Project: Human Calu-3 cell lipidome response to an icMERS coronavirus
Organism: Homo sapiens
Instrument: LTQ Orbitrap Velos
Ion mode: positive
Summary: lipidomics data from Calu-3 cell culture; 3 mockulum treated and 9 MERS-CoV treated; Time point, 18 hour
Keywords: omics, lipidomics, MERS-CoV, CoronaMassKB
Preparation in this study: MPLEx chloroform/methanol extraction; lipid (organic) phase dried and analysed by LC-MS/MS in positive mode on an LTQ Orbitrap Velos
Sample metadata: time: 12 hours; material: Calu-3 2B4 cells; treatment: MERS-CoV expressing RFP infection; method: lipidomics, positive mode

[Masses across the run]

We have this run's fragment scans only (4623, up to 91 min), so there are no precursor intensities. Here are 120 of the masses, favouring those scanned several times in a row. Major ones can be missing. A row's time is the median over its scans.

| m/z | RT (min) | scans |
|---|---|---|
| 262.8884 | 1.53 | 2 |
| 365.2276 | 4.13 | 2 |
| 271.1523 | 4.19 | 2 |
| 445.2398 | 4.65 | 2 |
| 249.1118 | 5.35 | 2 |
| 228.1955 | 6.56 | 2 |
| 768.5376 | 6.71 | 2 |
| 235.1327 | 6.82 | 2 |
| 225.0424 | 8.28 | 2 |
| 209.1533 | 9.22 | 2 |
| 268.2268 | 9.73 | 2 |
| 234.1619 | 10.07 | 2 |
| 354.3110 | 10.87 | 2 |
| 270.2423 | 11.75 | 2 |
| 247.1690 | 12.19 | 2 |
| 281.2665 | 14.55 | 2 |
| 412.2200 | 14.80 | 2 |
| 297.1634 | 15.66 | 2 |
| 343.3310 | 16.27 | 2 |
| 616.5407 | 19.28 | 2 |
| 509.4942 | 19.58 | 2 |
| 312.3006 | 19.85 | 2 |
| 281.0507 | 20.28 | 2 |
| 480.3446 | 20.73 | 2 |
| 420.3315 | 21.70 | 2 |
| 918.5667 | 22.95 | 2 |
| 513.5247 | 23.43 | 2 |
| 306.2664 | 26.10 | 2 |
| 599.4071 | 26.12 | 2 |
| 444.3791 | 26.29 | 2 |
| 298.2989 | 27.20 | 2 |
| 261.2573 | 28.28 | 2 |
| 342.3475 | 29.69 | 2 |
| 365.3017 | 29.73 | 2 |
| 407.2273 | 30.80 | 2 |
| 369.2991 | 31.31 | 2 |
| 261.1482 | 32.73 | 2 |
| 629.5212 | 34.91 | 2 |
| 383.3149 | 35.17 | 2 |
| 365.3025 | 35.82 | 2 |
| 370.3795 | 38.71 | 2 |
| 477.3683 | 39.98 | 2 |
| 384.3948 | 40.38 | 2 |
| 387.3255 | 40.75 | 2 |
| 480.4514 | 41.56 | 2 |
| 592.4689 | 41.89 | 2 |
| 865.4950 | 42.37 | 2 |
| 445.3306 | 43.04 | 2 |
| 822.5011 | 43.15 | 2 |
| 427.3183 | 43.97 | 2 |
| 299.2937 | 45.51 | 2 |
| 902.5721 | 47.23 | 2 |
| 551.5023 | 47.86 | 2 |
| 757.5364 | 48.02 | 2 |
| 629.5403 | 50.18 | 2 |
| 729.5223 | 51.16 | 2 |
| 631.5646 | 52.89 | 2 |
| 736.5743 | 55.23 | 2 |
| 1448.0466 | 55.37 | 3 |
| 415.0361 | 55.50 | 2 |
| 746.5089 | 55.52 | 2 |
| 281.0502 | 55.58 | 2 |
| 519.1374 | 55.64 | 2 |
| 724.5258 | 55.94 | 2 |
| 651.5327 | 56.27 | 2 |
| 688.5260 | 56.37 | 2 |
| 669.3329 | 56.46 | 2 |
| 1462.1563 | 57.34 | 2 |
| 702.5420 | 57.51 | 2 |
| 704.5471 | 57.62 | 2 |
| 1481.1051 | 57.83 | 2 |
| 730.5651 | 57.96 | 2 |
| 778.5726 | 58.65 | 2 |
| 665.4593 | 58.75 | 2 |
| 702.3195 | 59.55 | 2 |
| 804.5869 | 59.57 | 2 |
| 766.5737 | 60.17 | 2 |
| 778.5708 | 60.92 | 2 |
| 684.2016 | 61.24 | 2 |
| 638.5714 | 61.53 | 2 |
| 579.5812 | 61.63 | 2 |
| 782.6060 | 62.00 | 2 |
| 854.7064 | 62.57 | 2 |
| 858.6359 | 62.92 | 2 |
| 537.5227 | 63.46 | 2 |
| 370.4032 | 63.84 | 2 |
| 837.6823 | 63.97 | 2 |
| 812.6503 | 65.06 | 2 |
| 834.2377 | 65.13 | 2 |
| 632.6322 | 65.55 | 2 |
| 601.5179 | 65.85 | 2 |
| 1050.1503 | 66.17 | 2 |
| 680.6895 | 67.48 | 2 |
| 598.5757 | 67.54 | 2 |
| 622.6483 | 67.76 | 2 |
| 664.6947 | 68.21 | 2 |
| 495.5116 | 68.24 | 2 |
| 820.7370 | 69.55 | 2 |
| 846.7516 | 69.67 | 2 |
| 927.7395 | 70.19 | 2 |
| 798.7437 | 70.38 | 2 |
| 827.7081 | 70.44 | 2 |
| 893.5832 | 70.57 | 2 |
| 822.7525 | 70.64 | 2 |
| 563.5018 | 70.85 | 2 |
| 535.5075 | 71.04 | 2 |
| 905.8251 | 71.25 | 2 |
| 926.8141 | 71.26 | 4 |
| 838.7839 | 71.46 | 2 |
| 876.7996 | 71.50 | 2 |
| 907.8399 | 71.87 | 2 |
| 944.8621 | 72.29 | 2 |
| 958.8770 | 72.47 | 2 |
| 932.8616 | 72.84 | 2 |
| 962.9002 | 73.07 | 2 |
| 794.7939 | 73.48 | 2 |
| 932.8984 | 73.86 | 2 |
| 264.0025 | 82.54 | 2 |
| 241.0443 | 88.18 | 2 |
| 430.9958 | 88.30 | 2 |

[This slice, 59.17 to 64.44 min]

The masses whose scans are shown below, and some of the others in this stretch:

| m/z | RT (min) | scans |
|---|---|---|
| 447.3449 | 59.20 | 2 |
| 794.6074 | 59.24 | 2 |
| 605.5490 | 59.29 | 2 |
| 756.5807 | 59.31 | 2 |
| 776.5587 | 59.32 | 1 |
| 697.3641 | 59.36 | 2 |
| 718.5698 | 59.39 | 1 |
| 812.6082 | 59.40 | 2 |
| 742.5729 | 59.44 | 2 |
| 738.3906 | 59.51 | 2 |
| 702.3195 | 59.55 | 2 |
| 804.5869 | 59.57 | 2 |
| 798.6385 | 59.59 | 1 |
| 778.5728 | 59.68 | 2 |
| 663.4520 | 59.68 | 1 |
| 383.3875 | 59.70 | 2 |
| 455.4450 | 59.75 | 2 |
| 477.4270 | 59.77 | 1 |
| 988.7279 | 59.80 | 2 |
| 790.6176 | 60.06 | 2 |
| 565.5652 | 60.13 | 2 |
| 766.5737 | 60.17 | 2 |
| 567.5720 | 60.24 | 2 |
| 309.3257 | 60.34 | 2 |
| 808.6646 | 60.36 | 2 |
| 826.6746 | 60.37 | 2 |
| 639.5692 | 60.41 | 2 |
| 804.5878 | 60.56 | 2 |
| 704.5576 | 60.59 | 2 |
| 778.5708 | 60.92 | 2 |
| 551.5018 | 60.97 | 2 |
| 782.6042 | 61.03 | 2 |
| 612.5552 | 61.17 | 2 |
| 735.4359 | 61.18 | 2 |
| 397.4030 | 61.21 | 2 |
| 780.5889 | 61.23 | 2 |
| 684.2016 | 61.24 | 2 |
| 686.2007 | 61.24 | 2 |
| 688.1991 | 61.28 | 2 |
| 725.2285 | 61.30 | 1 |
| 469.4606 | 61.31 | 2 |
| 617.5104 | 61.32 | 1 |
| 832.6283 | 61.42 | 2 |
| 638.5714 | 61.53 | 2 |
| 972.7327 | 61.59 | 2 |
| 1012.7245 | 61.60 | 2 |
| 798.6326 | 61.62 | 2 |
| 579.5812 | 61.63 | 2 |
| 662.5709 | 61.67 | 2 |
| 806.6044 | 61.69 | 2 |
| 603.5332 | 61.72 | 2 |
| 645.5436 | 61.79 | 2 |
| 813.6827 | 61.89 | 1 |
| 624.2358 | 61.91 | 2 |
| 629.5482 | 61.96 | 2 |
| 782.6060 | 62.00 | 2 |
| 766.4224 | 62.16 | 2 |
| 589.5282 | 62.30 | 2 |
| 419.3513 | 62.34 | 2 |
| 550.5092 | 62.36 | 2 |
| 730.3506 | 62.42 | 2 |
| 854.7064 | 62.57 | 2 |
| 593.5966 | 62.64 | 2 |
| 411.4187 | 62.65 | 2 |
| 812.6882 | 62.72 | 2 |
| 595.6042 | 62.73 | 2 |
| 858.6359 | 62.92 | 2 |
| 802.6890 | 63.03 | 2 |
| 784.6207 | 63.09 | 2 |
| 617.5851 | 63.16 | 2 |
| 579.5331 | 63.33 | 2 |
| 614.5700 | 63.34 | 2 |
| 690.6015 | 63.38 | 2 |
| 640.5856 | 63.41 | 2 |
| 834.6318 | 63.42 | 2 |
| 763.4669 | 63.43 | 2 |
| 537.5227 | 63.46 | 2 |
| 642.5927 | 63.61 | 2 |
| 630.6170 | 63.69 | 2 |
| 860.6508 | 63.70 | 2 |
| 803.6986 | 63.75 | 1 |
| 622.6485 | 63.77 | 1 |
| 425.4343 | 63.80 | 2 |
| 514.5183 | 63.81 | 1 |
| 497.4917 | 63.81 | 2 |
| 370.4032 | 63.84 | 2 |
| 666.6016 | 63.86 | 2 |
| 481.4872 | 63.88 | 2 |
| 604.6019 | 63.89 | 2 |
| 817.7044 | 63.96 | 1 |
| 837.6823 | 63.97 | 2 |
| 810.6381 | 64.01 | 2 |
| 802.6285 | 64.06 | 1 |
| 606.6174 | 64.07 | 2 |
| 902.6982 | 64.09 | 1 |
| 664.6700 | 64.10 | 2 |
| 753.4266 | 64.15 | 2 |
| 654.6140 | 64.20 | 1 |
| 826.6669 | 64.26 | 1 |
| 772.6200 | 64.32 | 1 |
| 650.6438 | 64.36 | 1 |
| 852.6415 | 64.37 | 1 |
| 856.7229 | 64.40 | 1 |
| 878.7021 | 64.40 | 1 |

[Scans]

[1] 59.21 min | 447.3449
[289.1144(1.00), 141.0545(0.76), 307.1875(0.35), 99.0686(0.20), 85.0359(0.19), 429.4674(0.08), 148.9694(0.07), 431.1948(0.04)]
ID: Ion formula probably C28H47O4+. A better scan would help confirm this. Much of the strong signal is not assigned to this ion.

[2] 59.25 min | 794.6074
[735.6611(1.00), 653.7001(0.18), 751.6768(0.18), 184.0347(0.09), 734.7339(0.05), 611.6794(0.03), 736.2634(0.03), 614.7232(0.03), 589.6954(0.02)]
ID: Ion formula C46H85NO7P+; adduct and structure open. A better scan would help confirm this. Much of the strong signal is not assigned to this ion.

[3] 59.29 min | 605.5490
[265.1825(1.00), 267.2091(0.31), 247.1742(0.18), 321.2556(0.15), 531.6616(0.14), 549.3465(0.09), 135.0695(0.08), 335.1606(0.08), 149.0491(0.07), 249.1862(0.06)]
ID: Ion formula C39H73O4+; adduct and structure open. A better scan would help confirm this.

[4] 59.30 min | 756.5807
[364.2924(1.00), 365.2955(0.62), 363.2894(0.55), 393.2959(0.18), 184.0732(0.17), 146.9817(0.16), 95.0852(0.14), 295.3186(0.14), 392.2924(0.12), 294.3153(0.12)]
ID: Small ions: 95.0852 C7H11+.

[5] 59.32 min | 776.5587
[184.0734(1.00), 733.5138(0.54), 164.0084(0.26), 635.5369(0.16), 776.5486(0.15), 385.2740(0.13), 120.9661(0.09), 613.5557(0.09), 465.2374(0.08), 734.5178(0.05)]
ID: Ion formula probably C43H80NNaO7P+. This ion alone may not settle the call. (p = 0.68).
Assigned peaks: 164.0084 C2H8NNaO4P+; 385.2740 C25H37O3+; 465.2374 C23H39NaO6P+; 613.5557 C41H73O3+; 635.5369 C41H72NaO3+; 733.5138 C41H75NaO7P+ loss of C2H5N; 776.5486 C43H80NNaO7P+ precursor

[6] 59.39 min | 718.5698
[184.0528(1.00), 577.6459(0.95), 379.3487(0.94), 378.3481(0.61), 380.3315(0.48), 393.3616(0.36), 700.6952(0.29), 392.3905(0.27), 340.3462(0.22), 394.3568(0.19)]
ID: Ion formula probably C40H81NO7P+. A better scan would help confirm this. (p = 0.56).
Assigned peaks: 380.3315 C27H42N+

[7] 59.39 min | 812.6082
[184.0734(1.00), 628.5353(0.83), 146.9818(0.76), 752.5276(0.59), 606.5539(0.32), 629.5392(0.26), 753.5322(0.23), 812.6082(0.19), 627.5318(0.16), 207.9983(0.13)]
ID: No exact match. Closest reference: PC 36:1 ([M+Na]+ 810.5983), shifted by +2.0157 (+H2). Formula C44H88NO8P, [M+Na]+. The link is tentative.
Assigned peaks: 146.9818 C2H5NaO4P+; 812.6082 C44H88NNaO8P+ precursor

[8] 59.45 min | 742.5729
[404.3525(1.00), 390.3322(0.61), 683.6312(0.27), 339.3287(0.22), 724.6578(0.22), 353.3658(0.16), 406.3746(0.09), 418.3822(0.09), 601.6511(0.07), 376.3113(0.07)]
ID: Ion formula probably C42H81NO7P+. A better scan would help confirm this.

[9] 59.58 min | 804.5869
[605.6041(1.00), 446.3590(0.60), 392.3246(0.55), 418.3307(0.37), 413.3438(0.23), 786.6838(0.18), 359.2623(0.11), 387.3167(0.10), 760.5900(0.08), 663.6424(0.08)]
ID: Ion formula C47H83NO7P+; adduct and structure open. A better scan would help confirm this.

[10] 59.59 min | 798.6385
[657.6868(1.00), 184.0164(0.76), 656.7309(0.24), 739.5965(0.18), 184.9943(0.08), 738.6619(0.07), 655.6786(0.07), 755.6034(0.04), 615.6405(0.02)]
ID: Ion formula probably C46H89NO7P+. A better scan would help confirm this. Much of the strong signal is not assigned to this ion.

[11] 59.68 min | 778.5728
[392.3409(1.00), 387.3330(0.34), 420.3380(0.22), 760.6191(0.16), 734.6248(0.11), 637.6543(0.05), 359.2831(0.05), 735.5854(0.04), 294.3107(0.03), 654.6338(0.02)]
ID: Ion formula C45H81NO7P+; adduct and structure open. (p = 0.98) Likely class: Glycerophospholipids. A better scan would help confirm this.

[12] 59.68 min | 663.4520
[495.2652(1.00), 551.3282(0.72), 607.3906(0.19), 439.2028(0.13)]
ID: Likely Tris(2,4-di-tert-butylphenyl)phosphate, CC(C)(C)c1ccc(OP(=O)(Oc2ccc(C(C)(C)C)cc2C(C)(C)C)Oc2ccc(C(C)(C)C)cc2C(C)(C)C)c(C(C)(C)C)c1 or a close isomer (C42H63O4P, [M+H]+). (p = 0.75). Likely class: Organic phosphoric acids and derivatives.
Ranked candidates for C42H63O4P [M+H]+: Tris(2,4-di-tert-butylphenyl)phosphate, CC(C)(C)c1ccc(OP(=O)(Oc2ccc(C(C)(C)C)cc2C(C)(C)C)Oc2ccc(C(C)(C)C)cc2C(C)(C)C)c(C(C)(C)C)c1: 0.40; tris(3,5-ditert-butylphenyl) phosphate, CC(C)(C)c1cc(OP(=O)(Oc2cc(C(C)(C)C)cc(C(C)(C)C)c2)Oc2cc(C(C)(C)C)cc(C(C)(C)C)c2)cc(C(C)(C)C)c1: 0.04; not listed: 0.56
Assigned peaks: 439.2028 C26H32O4P+; 495.2652 C30H40O4P+; 551.3282 C34H48O4P+; 607.3906 C38H56O4P+ loss of C4H8

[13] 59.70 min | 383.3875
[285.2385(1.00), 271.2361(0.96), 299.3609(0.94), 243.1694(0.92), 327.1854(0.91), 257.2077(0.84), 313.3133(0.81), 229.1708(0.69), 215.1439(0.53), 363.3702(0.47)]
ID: Ion formula probably C25H51O2+. A better scan would help confirm this. Much of the strong signal is not assigned to this ion.

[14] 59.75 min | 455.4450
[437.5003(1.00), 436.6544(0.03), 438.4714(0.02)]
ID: Ion formula probably C29H59O3+. A better scan would help confirm this. Much of the strong signal is not assigned to this ion.

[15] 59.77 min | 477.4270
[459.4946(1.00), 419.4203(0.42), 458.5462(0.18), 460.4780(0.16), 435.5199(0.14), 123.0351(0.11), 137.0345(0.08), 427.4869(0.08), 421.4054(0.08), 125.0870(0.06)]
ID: Ion formula probably C29H58NaO3+. This ion alone may not settle the call.

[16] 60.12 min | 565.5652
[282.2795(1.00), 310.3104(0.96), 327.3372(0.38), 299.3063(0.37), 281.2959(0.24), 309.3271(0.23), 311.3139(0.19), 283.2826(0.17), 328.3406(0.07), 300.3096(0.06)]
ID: Likely N-[2-(hexadecanoylamino)ethyl]octadecanamide, CCCCCCCCCCCCCCCCCC(=O)NCCNC(=O)CCCCCCCCCCCCCCC or a close isomer (C36H72N2O2, [M+H]+). (p = 0.73). Likely class: Fatty Acyls.
Assigned peaks: 281.2959 C18H37N2+; 282.2795 C18H36NO+; 299.3063 C18H39N2O+; 309.3271 C20H41N2+; 310.3104 C20H40NO+; 327.3372 C20H43N2O+

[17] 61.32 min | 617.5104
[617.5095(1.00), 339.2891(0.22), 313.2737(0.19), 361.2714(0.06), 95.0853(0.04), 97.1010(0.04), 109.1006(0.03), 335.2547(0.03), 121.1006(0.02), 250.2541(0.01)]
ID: Ion formula probably C37H70NaO5+.
Assigned peaks: 95.0853 C7H11+; 97.1010 C7H13+; 109.1006 C8H13+; 121.1006 C9H13+; 313.2737 C19H37O3+; 335.2547 C19H36NaO3+; 339.2891 C21H39O3+; 361.2714 C21H38NaO3+; 617.5095 C37H70NaO5+ precursor

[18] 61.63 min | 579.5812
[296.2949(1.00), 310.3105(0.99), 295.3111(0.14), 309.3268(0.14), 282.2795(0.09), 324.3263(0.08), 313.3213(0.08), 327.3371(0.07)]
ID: Likely N-[2-(heptadecanoylamino)ethyl]octadecanamide, CCCCCCCCCCCCCCCCCC(=O)NCCNC(=O)CCCCCCCCCCCCCCCC or a close isomer (C37H74N2O2, [M+H]+). (p = 0.74). Likely class: Fatty Acyls.
Assigned peaks: 282.2795 C18H36NO+; 295.3111 C19H39N2+; 296.2949 C19H38NO+; 309.3268 C20H41N2+; 310.3105 C20H40NO+; 313.3213 C19H41N2O+; 324.3263 C21H42NO+; 327.3371 C20H43N2O+

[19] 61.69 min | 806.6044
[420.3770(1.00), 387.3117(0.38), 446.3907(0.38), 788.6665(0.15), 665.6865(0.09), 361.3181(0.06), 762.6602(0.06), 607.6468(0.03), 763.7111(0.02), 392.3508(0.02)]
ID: Ion formula C47H85NO7P+; adduct and structure open. A better scan would help confirm this.

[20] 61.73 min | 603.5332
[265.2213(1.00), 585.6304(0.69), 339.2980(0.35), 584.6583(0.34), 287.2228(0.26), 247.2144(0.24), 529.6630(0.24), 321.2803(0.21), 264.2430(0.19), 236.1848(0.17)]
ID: Ion formula probably C39H71O4+. Much of the strong signal is not assigned to this ion.

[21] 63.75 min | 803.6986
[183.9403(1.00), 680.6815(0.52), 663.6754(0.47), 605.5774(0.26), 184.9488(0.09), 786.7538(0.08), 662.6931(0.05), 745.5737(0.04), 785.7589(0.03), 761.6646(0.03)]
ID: Ion formula probably C46H96N2O6P+. A better scan would help confirm this.

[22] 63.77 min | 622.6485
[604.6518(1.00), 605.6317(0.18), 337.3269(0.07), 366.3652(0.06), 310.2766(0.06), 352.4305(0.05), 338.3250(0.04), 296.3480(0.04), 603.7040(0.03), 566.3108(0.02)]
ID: Ion formula C41H84NO2+; adduct and structure open. A better scan would help confirm this.

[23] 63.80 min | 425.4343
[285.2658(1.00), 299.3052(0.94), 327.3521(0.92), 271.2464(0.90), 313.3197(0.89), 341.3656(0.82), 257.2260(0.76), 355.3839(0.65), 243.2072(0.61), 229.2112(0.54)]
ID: Ion formula probably C28H57O2+. Much of the strong signal is not assigned to this ion.

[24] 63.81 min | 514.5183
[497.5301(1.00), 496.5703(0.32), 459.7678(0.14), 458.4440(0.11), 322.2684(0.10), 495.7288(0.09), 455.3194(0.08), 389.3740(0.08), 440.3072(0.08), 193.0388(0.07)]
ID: Ion formula probably C32H68NO3+. A better scan would help confirm this. Much of the strong signal is not assigned to this ion.

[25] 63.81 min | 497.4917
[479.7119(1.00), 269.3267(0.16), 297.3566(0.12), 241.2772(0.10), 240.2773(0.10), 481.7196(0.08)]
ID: Ion formula probably C32H65O3+. A better scan would help confirm this.

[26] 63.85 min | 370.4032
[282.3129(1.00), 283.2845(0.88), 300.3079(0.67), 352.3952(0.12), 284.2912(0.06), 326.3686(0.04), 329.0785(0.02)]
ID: Ion formula C24H52NO+; adduct and structure open. A better scan would help confirm this.

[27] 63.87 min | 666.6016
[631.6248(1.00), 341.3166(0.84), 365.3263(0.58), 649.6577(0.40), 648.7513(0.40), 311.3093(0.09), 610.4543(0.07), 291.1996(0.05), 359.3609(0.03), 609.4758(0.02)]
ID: Reads as inorganic or metal-containing ion. (p = 0.80)

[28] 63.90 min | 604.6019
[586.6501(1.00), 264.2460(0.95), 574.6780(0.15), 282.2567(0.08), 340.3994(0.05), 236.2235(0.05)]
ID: Ion formula C40H78NO2+; adduct and structure open. A better scan would help confirm this.

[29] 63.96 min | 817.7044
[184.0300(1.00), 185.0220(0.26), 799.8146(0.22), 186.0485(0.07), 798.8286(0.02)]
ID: Tentatively the lipid SM 42:1;O2 (C47H96N2O6P, [M]+). The selected precursor is its M+2 isotope peak. (p = 0.55)

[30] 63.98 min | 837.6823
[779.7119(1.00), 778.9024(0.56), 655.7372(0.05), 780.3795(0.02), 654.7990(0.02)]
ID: Ion formula C47H95N2NaO6P+; adduct and structure open. A better scan would help confirm this. Much of the strong signal is not assigned to this ion.

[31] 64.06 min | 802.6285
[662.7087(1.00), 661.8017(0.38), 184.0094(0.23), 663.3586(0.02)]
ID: Ion formula probably C45H89NO8P+. A better scan would help confirm this. Much of the strong signal is not assigned to this ion.

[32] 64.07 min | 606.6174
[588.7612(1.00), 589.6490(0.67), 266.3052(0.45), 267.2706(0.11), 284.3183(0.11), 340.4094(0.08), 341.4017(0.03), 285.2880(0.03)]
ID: Ion formula C40H80NO2+; adduct and structure open. A better scan would help confirm this. Much of the strong signal is not assigned to this ion.

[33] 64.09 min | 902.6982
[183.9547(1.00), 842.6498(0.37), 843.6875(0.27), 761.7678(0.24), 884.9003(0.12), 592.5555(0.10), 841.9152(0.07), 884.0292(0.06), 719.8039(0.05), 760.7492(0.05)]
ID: Ion formula probably C52H98NNaO7P+. This ion alone may not settle the call. (p = 0.52).
Assigned peaks: 842.6498 C50H92NaO6P+•; 843.6875 C52H94NO5P+•

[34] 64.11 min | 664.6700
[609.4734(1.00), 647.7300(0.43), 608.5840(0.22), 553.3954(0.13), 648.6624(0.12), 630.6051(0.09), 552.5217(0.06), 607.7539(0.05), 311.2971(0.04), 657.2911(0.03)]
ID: Reads as inorganic or metal-containing ion. A better scan would help confirm this. (p = 0.78)

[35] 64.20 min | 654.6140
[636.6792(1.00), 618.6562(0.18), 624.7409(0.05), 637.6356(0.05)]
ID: Reads as inorganic or metal-containing ion. (p = 0.65)

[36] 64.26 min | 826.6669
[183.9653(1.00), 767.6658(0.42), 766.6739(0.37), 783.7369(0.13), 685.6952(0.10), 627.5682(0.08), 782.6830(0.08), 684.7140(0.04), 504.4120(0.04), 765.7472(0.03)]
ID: Ion formula probably C48H93NO7P+. This ion alone may not settle the call.

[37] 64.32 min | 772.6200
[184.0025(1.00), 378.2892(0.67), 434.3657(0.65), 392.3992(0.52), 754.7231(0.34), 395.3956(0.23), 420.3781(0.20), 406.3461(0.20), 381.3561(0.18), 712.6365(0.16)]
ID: Ion formula probably C44H87NO7P+.

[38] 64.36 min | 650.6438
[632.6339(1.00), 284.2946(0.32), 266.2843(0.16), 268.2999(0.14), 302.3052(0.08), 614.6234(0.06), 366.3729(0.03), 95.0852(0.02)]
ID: Tentatively the lipid Cer 42:1;O2 (C42H83NO3, [M+H]+). (p = 0.67).
Assigned peaks: 266.2843 C18H36N+; 268.2999 C18H38N+; 284.2946 C18H38NO+; 302.3052 C18H40NO2+; 614.6234 C42H80NO+ loss of 2 H2O; 632.6339 C42H82NO2+ loss of H2O

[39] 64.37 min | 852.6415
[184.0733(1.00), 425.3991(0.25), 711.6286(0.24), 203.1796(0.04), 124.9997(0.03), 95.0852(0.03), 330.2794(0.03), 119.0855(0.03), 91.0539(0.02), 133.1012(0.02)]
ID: Formula only (level 4): ion C49H91NO8P+; adduct uncertain.
Assigned peaks: 184.0733 C5H15NO4P+; 203.1796 C15H23+; 425.3991 C27H53O3+; 711.6286 C47H83O4+

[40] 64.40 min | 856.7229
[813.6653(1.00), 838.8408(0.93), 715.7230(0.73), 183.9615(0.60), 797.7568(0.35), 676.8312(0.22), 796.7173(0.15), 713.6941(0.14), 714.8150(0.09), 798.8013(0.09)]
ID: Ion formula probably C50H98NO9+. A better scan would help confirm this.

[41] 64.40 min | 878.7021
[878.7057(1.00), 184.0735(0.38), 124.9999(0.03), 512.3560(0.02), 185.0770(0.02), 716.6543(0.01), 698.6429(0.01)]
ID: Level 3: PC O-44:5 | C52H96NO7P | [M+H]+. Sum composition; the individual chains are not resolved.
Assigned peaks: 124.9999 C2H6O4P+; 184.0735 C5H15NO4P+; 878.7057 C52H97NO7P+ precursor

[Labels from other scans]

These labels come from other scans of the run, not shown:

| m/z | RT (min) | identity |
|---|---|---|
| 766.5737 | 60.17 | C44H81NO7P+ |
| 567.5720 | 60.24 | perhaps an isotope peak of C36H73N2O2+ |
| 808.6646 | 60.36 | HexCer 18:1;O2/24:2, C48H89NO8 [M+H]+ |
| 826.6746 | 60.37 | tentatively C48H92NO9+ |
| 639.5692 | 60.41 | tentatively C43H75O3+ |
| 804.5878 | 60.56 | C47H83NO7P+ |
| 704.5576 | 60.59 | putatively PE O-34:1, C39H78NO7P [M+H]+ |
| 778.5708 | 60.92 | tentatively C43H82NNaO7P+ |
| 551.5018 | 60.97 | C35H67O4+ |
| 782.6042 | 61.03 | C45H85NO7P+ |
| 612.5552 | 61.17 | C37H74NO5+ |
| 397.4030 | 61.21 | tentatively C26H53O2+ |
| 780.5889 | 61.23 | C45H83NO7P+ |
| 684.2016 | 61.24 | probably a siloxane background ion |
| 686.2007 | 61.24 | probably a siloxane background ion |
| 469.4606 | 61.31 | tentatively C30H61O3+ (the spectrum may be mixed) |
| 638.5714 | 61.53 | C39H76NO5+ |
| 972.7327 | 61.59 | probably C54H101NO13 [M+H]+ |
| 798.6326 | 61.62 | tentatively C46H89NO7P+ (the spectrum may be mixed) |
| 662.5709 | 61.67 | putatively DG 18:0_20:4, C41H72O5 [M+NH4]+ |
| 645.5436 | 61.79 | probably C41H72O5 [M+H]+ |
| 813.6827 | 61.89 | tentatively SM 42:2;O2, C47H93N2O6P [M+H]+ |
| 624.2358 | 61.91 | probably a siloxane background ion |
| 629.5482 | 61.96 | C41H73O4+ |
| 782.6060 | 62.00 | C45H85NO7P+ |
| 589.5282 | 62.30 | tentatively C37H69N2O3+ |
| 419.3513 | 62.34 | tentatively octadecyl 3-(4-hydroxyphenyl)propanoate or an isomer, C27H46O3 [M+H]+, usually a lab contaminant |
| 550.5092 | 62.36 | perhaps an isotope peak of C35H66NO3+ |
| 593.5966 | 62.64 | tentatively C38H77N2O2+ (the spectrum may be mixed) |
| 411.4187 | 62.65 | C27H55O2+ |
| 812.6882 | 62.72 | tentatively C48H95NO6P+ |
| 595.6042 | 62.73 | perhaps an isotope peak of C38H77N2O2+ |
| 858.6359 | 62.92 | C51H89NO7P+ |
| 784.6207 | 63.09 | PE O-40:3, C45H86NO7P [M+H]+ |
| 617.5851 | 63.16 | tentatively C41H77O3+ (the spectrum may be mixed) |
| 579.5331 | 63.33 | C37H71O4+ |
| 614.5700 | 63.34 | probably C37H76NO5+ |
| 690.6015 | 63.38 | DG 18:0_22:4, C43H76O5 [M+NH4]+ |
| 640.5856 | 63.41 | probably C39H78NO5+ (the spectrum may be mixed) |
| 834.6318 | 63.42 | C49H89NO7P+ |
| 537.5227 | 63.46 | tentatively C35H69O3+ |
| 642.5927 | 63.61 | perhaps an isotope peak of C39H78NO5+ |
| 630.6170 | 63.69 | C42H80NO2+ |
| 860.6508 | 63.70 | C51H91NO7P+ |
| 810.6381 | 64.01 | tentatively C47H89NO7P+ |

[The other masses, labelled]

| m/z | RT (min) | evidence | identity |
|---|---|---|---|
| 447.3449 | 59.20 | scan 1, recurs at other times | tentatively C28H47O4+ (the spectrum may be mixed) (perhaps background, or a peak's tail) |
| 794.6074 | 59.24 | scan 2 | probably C46H85NO7P+ (the spectrum may be mixed) |
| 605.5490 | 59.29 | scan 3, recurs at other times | probably C39H73O4+ (perhaps background, or a peak's tail) |
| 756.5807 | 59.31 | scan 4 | no label |
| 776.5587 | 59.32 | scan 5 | tentatively C43H80NNaO7P+ |
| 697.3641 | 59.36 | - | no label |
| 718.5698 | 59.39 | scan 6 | tentatively C40H81NO7P+ |
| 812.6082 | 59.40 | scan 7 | probably C44H88NO8P [M+Na]+ |
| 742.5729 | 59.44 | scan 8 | tentatively C42H81NO7P+ |
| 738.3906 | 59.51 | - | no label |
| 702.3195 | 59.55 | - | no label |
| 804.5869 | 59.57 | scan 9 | probably C47H83NO7P+ |
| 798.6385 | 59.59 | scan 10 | tentatively C46H89NO7P+ (the spectrum may be mixed) |
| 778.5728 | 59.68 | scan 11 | probably C45H81NO7P+ |
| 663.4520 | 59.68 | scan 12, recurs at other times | likely Tris(2,4-di-tert-butylphenyl)phosphate or an isomer, C42H63O4P [M+H]+, usually a lab contaminant (perhaps background, or a peak's tail) |
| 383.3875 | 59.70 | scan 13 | tentatively C25H51O2+ (the spectrum may be mixed) |
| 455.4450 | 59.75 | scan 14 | tentatively C29H59O3+ (the spectrum may be mixed) |
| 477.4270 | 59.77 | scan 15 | tentatively C29H58NaO3+ |
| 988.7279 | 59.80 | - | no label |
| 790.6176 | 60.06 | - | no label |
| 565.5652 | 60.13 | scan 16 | likely N-[2-(hexadecanoylamino)ethyl]octadecanamide or an isomer, C36H72N2O2 [M+H]+, usually a lab contaminant |
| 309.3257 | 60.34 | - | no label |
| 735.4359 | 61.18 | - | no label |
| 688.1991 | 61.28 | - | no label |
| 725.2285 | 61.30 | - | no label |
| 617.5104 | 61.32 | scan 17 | tentatively C37H70NaO5+ |
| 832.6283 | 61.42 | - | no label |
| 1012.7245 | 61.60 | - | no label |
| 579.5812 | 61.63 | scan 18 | likely N-[2-(heptadecanoylamino)ethyl]octadecanamide or an isomer, C37H74N2O2 [M+H]+, usually a lab contaminant |
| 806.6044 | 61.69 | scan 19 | probably C47H85NO7P+ |
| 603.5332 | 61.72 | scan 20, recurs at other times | tentatively C39H71O4+ (the spectrum may be mixed) (perhaps background, or a peak's tail) |
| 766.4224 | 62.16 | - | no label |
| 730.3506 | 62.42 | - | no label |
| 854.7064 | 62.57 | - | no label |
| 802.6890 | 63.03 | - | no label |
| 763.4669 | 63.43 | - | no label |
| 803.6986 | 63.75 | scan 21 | tentatively C46H96N2O6P+ |
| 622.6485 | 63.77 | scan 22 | probably C41H84NO2+ |
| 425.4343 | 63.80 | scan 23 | tentatively C28H57O2+ (the spectrum may be mixed) |
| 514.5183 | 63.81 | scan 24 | tentatively C32H68NO3+ (the spectrum may be mixed) |
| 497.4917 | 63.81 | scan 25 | tentatively C32H65O3+ |
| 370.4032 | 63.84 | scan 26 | probably C24H52NO+ |
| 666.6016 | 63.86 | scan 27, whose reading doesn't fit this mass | no label |
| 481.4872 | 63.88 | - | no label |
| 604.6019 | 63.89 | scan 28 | probably C40H78NO2+ |
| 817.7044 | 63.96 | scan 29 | perhaps an isotope peak of C47H96N2O6P+ |
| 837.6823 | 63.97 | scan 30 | probably C47H95N2NaO6P+ (the spectrum may be mixed) |
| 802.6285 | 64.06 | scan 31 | tentatively C45H89NO8P+ (the spectrum may be mixed) |
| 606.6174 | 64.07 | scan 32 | probably C40H80NO2+ (the spectrum may be mixed) |
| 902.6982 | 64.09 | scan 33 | tentatively C52H98NNaO7P+ |
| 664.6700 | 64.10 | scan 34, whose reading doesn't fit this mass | no label |
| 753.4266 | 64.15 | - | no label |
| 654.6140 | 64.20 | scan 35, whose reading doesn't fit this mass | no label |
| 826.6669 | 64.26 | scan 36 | tentatively C48H93NO7P+ |
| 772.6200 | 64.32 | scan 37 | tentatively C44H87NO7P+ |
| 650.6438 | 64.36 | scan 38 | tentatively Cer 42:1;O2, C42H83NO3 [M+H]+ |
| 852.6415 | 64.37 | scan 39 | C49H91NO8P+ |
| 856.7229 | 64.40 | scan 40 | tentatively C50H98NO9+ |
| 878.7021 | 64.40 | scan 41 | PC O-44:5, C52H96NO7P [M+H]+ |